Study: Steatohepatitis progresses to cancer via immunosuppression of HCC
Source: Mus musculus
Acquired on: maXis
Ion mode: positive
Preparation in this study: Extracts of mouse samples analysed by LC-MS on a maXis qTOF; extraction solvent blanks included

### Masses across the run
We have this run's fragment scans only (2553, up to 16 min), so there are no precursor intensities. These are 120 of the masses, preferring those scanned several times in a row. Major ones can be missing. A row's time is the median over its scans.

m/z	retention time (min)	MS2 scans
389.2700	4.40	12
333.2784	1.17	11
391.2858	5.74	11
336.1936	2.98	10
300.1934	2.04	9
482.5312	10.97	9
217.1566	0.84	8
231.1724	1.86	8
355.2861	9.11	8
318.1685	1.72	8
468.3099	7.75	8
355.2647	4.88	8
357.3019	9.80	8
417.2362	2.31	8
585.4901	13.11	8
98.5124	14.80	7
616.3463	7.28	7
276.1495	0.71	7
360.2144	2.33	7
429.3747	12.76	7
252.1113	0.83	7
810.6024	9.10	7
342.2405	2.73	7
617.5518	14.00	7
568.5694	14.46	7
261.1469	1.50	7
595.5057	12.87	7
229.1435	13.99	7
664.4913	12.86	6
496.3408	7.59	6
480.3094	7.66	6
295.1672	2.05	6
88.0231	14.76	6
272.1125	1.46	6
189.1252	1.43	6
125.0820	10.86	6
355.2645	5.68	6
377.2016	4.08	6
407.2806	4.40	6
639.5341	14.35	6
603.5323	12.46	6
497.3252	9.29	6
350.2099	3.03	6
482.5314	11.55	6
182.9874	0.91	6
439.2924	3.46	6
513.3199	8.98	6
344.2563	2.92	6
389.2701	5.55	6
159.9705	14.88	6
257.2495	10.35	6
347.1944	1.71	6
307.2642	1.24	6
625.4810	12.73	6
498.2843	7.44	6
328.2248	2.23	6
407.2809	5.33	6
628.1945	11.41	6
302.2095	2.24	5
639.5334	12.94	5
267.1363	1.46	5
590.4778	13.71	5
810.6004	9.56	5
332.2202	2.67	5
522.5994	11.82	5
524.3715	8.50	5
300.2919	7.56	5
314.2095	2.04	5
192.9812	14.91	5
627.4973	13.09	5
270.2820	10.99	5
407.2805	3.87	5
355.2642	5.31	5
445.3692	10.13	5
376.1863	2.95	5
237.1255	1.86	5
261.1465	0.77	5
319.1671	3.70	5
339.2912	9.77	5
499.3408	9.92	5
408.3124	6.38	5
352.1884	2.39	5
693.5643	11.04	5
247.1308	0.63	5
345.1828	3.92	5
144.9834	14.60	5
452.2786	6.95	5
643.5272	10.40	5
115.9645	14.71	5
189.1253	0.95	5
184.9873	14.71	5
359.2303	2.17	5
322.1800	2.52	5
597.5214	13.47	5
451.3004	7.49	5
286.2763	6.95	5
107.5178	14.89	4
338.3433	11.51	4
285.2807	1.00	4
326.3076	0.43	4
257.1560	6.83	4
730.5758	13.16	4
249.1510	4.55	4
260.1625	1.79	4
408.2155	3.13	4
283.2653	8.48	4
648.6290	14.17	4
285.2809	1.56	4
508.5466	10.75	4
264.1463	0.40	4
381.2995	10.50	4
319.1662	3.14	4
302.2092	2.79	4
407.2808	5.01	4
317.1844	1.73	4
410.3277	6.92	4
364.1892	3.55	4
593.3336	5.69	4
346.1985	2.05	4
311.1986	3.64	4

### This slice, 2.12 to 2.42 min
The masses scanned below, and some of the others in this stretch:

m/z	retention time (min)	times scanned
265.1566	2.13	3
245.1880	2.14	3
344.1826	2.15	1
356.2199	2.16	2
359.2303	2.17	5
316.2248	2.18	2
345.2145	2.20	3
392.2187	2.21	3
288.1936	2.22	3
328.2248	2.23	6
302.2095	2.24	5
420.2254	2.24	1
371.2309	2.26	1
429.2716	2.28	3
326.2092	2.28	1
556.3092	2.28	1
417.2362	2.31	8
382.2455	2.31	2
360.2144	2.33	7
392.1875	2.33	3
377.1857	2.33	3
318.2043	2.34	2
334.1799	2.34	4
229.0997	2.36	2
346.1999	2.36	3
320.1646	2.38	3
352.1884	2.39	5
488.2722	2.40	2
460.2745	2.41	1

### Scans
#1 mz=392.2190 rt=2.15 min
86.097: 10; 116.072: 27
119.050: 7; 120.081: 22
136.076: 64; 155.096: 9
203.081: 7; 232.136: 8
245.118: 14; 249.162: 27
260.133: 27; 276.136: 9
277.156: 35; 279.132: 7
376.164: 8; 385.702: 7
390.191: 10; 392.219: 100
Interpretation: Ion C20H30N3O5+, likely [M+H]+ of C20H29N3O5; structure open. (p = 0.85) Class: Carboxylic acids and derivatives. A better scan would help confirm this.

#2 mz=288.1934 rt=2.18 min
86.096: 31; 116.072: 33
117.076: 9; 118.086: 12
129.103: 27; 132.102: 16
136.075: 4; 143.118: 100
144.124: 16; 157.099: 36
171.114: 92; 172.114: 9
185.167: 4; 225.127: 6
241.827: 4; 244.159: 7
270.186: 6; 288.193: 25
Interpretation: Fragments: 171.114 C8H15N2O2+, 157.099 C7H13N2O2+, 143.118 C7H15N2O+, 129.103 C6H13N2O+, 116.072 C5H10NO2+, 86.096 C5H12N+. Ion C13H26N3O4+, likely [M+H]+ of C13H25N3O4; structure open. (p = 0.98).
Structure candidates for C13H25N3O4 [M+H]+, most likely first: 0.17 Gly-Ile-Val, CCC(C)C(NC(=O)CN)C(=O)NC(C(=O)O)C(C)C; 0.09 Gly-Leu-Val, CC(C)CC(NC(=O)CN)C(=O)NC(C(=O)O)C(C)C; 0.03 Gly-Val-Ile, CCC(C)C(NC(=O)C(NC(=O)CN)C(C)C)C(=O)O; 0.71 not listed

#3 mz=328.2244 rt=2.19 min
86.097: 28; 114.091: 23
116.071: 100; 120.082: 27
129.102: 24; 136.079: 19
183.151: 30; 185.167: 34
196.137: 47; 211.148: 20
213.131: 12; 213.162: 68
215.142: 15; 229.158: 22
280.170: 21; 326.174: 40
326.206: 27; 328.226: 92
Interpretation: [M+H]+ of C16H29N3O4; a weak lead is Ile-Val-Pro, CCC(C)C(N)C(=O)NC(C(=O)N1CCCC1C(=O)O)C(C)C or something close to it. (p = 0.50).
Structure candidates for C16H29N3O4 [M+H]+, most likely first: 0.06 Leu-Val-Pro, CC(C)CC(N)C(=O)NC(C(=O)N1CCCC1C(=O)O)C(C)C; 0.06 Ile-Val-Pro, CCC(C)C(N)C(=O)NC(C(=O)N1CCCC1C(=O)O)C(C)C; 0.88 not listed

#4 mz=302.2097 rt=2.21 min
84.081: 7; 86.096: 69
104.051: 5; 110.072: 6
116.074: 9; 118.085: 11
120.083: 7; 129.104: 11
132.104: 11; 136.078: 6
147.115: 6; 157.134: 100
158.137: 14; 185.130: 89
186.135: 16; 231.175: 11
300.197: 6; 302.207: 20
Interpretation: Peaks explained: 185.130 C9H17N2O2+, 157.134 C8H17N2O+, 132.104 C6H14NO2+, 129.104 C6H13N2O+, 118.085 C5H12NO2+, 86.096 C5H12N+. [M+H]+ of C14H27N3O4; a weak lead is Ala-Ile-Val, CCC(C)C(NC(=O)C(C)N)C(=O)NC(C(=O)O)C(C)C or something close to it. (p = 0.53)

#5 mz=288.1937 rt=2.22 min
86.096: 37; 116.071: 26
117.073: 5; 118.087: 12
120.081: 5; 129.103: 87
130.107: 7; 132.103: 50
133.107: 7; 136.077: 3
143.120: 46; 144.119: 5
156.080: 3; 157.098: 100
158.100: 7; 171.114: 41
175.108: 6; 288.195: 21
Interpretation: Ion C13H26N3O4+, likely [M+H]+ of C13H25N3O4; structure open. (p = 0.99). Class: Carboxylic acids and derivatives.
Structure candidates for C13H25N3O4 [M+H]+, most likely first: 0.16 Gly-Val-Leu, CC(C)CC(NC(=O)C(NC(=O)CN)C(C)C)C(=O)O; 0.11 Gly-Leu-Val, CC(C)CC(NC(=O)CN)C(=O)NC(C(=O)O)C(C)C; 0.09 Gly-Val-Ile, CCC(C)C(NC(=O)C(NC(=O)CN)C(C)C)C(=O)O; 0.07 Gly-Ile-Val, CCC(C)C(NC(=O)CN)C(=O)NC(C(=O)O)C(C)C; 0.57 not listed

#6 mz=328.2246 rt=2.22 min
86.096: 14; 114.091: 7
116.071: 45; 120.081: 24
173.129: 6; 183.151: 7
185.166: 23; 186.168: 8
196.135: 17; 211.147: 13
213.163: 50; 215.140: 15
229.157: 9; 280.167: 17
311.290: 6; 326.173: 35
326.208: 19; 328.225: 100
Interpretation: Peaks explained: 280.167 C14H22N3O3+, 213.163 C11H21N2O2+, 196.135 C11H18NO2+, 185.166 C10H21N2O+, 120.081 C8H10N+, 116.071 C5H10NO2+. [M+H]+ of C16H29N3O4; a weak lead is Ile-Val-Pro, CCC(C)C(N)C(=O)NC(C(=O)N1CCCC1C(=O)O)C(C)C or something close to it. (p = 0.50).
Structure candidates for C16H29N3O4 [M+H]+, most likely first: 0.06 Leu-Val-Pro, CC(C)CC(N)C(=O)NC(C(=O)N1CCCC1C(=O)O)C(C)C; 0.06 Ile-Val-Pro, CCC(C)C(N)C(=O)NC(C(=O)N1CCCC1C(=O)O)C(C)C; 0.88 not listed

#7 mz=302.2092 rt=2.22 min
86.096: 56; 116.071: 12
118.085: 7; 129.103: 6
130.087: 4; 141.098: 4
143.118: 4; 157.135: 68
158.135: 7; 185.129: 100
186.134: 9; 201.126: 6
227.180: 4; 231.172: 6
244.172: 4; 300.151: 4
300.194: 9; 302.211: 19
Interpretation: Peaks explained: 185.129 C9H17N2O2+, 157.135 C8H17N2O+, 129.103 C6H13N2O+, 118.085 C5H12NO2+, 116.071 C5H10NO2+, 86.096 C5H12N+. Ion C14H28N3O4+, likely [M+H]+ of C14H27N3O4; structure open. (p = 0.90).
Structure candidates for C14H27N3O4 [M+H]+, most likely first: 0.06 Ala-Ile-Val, CCC(C)C(NC(=O)C(C)N)C(=O)NC(C(=O)O)C(C)C; 0.04 Ala-Leu-Val, CC(C)CC(NC(=O)C(C)N)C(=O)NC(C(=O)O)C(C)C; 0.90 not listed

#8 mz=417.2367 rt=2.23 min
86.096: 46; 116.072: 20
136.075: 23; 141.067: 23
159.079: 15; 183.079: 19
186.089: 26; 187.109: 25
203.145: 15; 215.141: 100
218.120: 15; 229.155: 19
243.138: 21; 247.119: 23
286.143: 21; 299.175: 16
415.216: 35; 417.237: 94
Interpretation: Ion C18H33N4O7+, likely [M+H]+ of C18H32N4O7; structure open. A better scan would help confirm this. (p = 0.71)

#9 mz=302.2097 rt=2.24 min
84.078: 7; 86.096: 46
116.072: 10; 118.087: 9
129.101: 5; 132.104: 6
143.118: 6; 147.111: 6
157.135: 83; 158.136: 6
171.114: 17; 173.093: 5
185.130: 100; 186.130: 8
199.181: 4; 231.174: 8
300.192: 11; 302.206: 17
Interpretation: Assigned ions: 185.130 C9H17N2O2+, 157.135 C8H17N2O+. Ion C14H28N3O4+, likely [M+H]+ of C14H27N3O4; structure open. (p = 0.98).
Structure candidates for C14H27N3O4 [M+H]+, most likely first: 0.18 Ala-Leu-Val, CC(C)CC(NC(=O)C(C)N)C(=O)NC(C(=O)O)C(C)C; 0.09 Ala-Ile-Val, CCC(C)C(NC(=O)C(C)N)C(=O)NC(C(=O)O)C(C)C; 0.03 Ala-Val-Leu, CC(C)CC(NC(=O)C(NC(=O)C(C)N)C(C)C)C(=O)O; 0.70 not listed

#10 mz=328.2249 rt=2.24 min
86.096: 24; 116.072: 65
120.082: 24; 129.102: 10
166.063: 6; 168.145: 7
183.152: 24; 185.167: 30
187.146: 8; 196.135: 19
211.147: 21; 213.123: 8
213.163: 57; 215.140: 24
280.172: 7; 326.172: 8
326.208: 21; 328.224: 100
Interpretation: Ion C16H30N3O4+, likely [M+H]+ of C16H29N3O4; structure open. (p = 0.74).
Structure candidates for C16H29N3O4 [M+H]+, most likely first: 0.14 Val-Ile-Pro, CCC(C)C(NC(=O)C(N)C(C)C)C(=O)N1CCCC1C(=O)O; 0.14 Ile-Val-Pro, CCC(C)C(N)C(=O)NC(C(=O)N1CCCC1C(=O)O)C(C)C; 0.13 Val-Leu-Pro, CC(C)CC(NC(=O)C(N)C(C)C)C(=O)N1CCCC1C(=O)O; 0.11 Leu-Val-Pro, CC(C)CC(N)C(=O)NC(C(=O)N1CCCC1C(=O)O)C(C)C; 0.48 not listed

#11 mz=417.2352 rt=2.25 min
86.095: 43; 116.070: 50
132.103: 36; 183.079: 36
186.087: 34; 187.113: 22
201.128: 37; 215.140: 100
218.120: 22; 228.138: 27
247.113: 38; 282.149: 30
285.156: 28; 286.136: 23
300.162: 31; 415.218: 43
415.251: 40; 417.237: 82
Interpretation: Ion C18H33N4O7+, likely [M+H]+ of C18H32N4O7; structure open. A better scan would help confirm this. (p = 0.71)

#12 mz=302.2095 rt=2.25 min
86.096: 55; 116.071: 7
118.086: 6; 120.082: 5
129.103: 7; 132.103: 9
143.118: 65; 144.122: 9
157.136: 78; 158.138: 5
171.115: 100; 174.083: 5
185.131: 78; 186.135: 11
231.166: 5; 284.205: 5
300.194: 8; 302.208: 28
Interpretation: Fragments: 185.131 C9H17N2O2+, 171.115 C8H15N2O2+. Ion C14H28N3O4+, likely [M+H]+ of C14H27N3O4; structure open. (p = 0.96).
Structure candidates for C14H27N3O4 [M+H]+, most likely first: 0.18 Ala-Leu-Val, CC(C)CC(NC(=O)C(C)N)C(=O)NC(C(=O)O)C(C)C; 0.09 Ala-Ile-Val, CCC(C)C(NC(=O)C(C)N)C(=O)NC(C(=O)O)C(C)C; 0.03 Ala-Val-Leu, CC(C)CC(NC(=O)C(NC(=O)C(C)N)C(C)C)C(=O)O; 0.70 not listed

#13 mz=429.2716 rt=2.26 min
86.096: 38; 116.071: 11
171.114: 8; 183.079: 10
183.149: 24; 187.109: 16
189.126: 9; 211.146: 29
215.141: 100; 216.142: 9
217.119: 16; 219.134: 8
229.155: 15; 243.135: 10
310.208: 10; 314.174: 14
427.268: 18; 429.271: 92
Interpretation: Best ion formula, uncertain: C20H37N4O6+. A better scan would help confirm this. (p = 0.80)

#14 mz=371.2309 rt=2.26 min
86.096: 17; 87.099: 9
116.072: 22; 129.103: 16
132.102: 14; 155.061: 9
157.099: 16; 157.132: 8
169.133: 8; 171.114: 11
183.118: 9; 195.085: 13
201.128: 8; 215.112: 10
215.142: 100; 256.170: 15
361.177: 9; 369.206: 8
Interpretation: Fragments with one fitting formula: 116.072 C5H10NO2+, 86.096 C5H12N+. Often a marker: 86.096 (leucine or isoleucine immonium); isomers are possible.

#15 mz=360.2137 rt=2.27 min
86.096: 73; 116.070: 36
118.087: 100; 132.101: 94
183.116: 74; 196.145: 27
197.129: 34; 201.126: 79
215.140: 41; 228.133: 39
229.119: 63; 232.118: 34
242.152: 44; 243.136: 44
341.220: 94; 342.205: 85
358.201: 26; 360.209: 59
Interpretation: Peaks explained: 342.205 C16H28N3O5+, 132.101 C6H14NO2+, 118.087 C5H12NO2+. Ion C16H30N3O6+, likely [M+H]+ of C16H29N3O6; structure open. (p = 0.97)

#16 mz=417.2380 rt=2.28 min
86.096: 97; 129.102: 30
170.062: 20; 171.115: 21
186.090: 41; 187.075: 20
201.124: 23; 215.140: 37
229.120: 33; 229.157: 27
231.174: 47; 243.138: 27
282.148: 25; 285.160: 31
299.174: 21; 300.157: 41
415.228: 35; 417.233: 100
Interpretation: Best ion formula, uncertain: C18H33N4O7+. A better scan would help confirm this. (p = 0.69)

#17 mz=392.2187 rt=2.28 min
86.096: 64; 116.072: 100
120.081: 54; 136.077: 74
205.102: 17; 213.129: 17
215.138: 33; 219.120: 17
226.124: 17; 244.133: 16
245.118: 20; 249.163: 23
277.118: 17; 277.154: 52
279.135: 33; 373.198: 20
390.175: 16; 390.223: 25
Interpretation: Ion C20H30N3O5+, likely [M+H]+ of C20H29N3O5; structure open. (p = 0.85) Class: Carboxylic acids and derivatives. A better scan would help confirm this.

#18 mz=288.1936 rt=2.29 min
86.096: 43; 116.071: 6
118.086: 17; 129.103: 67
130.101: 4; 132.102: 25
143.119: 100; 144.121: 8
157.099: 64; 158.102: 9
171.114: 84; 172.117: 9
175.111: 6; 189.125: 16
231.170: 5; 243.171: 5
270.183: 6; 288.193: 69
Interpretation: Peaks explained: 171.114 C8H15N2O2+, 143.119 C7H15N2O+. Ion C13H26N3O4+, likely [M+H]+ of C13H25N3O4; structure open. (p = 0.98).
Structure candidates for C13H25N3O4 [M+H]+, most likely first: 0.16 Gly-Val-Leu, CC(C)CC(NC(=O)C(NC(=O)CN)C(C)C)C(=O)O; 0.11 Gly-Leu-Val, CC(C)CC(NC(=O)CN)C(=O)NC(C(=O)O)C(C)C; 0.09 Gly-Val-Ile, CCC(C)C(NC(=O)C(NC(=O)CN)C(C)C)C(=O)O; 0.07 Gly-Ile-Val, CCC(C)C(NC(=O)CN)C(=O)NC(C(=O)O)C(C)C; 0.57 not listed

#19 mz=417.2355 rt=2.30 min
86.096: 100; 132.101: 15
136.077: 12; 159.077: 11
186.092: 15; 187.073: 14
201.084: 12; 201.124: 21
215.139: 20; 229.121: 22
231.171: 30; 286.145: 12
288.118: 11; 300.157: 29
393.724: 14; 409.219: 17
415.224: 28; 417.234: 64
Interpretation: Ion C18H33N4O7+, likely [M+H]+ of C18H32N4O7; structure open. A better scan would help confirm this. (p = 0.70)

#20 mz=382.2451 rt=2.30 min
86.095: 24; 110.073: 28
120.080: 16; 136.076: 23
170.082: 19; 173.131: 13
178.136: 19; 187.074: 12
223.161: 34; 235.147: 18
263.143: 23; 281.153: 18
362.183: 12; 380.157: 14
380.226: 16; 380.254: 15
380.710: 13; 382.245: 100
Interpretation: Best ion formula, uncertain: C18H32N5O4+. A better scan would help confirm this. (p = 0.53).
Structure candidates for C18H31N5O4 [M+H]+, most likely first: 0.07 CC(C)CC(NC(=O)C(CC(C)C)NC(=O)C(N)Cc1cnc[nH]1)C(=O)O; 0.04 CCC(C)C(NC(=O)C(CC(C)C)NC(=O)C(N)Cc1cnc[nH]1)C(=O)O; 0.04 CCC(C)C(NC(=O)C(NC(=O)C(N)Cc1cnc[nH]1)C(C)CC)C(=O)O; 0.03 CCC(C)C(NC(=O)C(N)Cc1cnc[nH]1)C(=O)NC(CC(C)C)C(=O)O; 0.82 not listed

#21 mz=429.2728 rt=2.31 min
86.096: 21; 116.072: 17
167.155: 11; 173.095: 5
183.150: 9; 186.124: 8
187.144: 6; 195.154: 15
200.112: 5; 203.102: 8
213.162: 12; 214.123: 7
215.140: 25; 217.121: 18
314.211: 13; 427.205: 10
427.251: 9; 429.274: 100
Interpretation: The ion is C20H37N4O6+. A better scan would help confirm this. (p = 0.93)

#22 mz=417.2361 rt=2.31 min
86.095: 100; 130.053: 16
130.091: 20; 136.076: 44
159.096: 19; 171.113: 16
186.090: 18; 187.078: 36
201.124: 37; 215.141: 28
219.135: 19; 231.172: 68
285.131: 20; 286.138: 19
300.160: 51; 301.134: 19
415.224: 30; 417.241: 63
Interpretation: Ion C18H33N4O7+, likely [M+H]+ of C18H32N4O7; structure open. A better scan would help confirm this. (p = 0.72)

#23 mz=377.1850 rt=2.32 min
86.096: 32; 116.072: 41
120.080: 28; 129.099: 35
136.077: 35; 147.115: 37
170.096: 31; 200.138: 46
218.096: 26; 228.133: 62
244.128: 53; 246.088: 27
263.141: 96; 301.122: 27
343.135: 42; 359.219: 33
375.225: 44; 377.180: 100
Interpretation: Fragments with one fitting formula: 116.072 C5H10NO2+, 86.096 C5H12N+. Often a marker: 86.096 (leucine or isoleucine immonium); isomers are possible.

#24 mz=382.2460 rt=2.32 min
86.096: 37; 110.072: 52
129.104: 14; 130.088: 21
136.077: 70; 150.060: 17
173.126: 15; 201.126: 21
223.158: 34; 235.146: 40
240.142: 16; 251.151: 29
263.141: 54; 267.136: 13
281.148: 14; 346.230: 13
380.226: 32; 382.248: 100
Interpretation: Ion C18H32N5O4+, likely [M+H]+ of C18H31N5O4; structure open. A better scan would help confirm this. (p = 0.80).
Structure candidates for C18H31N5O4 [M+H]+, most likely first: 0.11 CC(C)CC(NC(=O)C(CC(C)C)NC(=O)C(N)Cc1cnc[nH]1)C(=O)O; 0.06 CCC(C)C(NC(=O)C(CC(C)C)NC(=O)C(N)Cc1cnc[nH]1)C(=O)O; 0.06 CCC(C)C(NC(=O)C(NC(=O)C(N)Cc1cnc[nH]1)C(C)CC)C(=O)O; 0.04 CCC(C)C(NC(=O)C(N)Cc1cnc[nH]1)C(=O)NC(CC(C)C)C(=O)O; 0.73 not listed

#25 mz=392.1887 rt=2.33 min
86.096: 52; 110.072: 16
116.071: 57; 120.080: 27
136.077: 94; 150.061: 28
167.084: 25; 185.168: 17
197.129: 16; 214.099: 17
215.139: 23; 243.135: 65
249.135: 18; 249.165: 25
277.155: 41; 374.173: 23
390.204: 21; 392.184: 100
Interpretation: Fragments with one fitting formula: 116.071 C5H10NO2+, 86.096 C5H12N+. Often a marker: 86.096 (leucine or isoleucine immonium); isomers are possible.

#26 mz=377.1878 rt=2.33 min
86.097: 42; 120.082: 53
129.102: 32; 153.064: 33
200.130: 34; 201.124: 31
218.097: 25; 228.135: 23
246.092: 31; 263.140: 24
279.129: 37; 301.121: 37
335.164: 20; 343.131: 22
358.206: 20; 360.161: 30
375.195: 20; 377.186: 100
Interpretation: Mass differences fit NH3 to 360.161. Fragments with one fitting formula: 86.097 C5H12N+. Often a marker: 86.097 (leucine or isoleucine immonium); isomers are possible. Candidate ion formulas, none certain: C15H29N4O5S+, score 0.31.

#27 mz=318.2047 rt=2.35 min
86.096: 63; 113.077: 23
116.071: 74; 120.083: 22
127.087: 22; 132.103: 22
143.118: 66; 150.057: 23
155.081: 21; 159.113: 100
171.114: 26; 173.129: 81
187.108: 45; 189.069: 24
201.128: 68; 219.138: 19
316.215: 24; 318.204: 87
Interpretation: Peaks explained: 173.129 C8H17N2O2+, 159.113 C7H15N2O2+, 116.071 C5H10NO2+. Best ion formula, uncertain: C14H28N3O5+. (p = 0.62).
Structure candidates for C14H27N3O5 [M+H]+, most likely first: 0.31 Ser-Val-Ile, CCC(C)C(NC(=O)C(NC(=O)C(N)CO)C(C)C)C(=O)O; 0.05 Val-Ser-Ile, CCC(C)C(NC(=O)C(CO)NC(=O)C(N)C(C)C)C(=O)O; 0.04 Ser-Leu-Val, CC(C)CC(NC(=O)C(N)CO)C(=O)NC(C(=O)O)C(C)C; 0.04 Leu-Ser-Val, CC(C)CC(N)C(=O)NC(CO)C(=O)NC(C(=O)O)C(C)C; 0.04 Ser-Val-Leu, CC(C)CC(NC(=O)C(NC(=O)C(N)CO)C(C)C)C(=O)O; 0.52 not listed

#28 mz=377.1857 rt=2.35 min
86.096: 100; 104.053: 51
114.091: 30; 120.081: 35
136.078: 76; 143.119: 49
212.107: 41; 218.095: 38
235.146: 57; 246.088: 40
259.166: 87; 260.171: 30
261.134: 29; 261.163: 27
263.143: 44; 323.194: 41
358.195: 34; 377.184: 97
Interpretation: Best ion formula, uncertain: C18H25N4O5+. Another ion of the same compound would help confirm this. (p = 0.53)

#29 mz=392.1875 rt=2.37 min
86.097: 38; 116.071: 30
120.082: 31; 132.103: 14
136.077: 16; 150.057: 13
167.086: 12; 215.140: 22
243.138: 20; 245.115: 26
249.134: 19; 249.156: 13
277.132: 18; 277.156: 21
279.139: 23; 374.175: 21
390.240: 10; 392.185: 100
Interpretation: Mass differences fit H2O to 374.175. Fragments with one fitting formula: 116.071 C5H10NO2+, 86.097 C5H12N+. Often a marker: 86.097 (leucine or isoleucine immonium); isomers are possible. Candidate ion formulas, none certain: C19H26N3O6+, score 0.09.

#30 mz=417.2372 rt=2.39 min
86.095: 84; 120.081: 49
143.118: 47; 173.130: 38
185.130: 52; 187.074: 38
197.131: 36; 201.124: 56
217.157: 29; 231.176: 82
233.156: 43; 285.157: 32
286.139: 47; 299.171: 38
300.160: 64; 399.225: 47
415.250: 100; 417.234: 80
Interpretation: Mass differences fit H2O to 399.225. Ion C18H33N4O7+, likely [M+H]+ of C18H32N4O7; structure open. A better scan would help confirm this. (p = 0.73)

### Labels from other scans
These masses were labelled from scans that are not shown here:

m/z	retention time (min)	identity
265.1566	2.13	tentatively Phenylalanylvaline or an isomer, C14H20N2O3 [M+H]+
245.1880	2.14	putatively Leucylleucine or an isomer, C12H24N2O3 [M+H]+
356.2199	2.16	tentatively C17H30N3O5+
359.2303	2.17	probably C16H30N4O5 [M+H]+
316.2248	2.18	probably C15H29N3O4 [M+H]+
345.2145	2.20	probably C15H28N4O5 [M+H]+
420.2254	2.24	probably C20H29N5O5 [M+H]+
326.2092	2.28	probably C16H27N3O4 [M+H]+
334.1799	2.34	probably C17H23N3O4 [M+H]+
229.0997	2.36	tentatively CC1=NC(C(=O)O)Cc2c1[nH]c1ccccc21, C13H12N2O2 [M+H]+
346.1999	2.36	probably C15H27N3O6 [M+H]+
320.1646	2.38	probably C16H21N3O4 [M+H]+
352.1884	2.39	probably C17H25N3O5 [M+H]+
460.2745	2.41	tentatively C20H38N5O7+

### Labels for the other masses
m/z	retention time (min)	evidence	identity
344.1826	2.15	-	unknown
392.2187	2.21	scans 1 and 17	probably C20H29N3O5 [M+H]+
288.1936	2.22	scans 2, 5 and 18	probably C13H25N3O4 [M+H]+
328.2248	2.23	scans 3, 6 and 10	tentatively Ile-Val-Pro or an isomer, C16H29N3O4 [M+H]+
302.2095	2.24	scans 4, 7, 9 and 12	tentatively Ala-Ile-Val or an isomer, C14H27N3O4 [M+H]+
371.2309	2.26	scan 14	unknown
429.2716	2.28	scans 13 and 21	tentatively C20H37N4O6+
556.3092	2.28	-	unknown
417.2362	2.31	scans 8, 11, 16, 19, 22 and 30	probably C18H32N4O7 [M+H]+
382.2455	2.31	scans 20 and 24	probably C18H31N5O4 [M+H]+
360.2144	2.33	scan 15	probably C16H29N3O6 [M+H]+
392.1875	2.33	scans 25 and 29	unknown
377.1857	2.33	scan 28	tentatively C18H25N4O5+
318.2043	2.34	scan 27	tentatively C14H28N3O5+
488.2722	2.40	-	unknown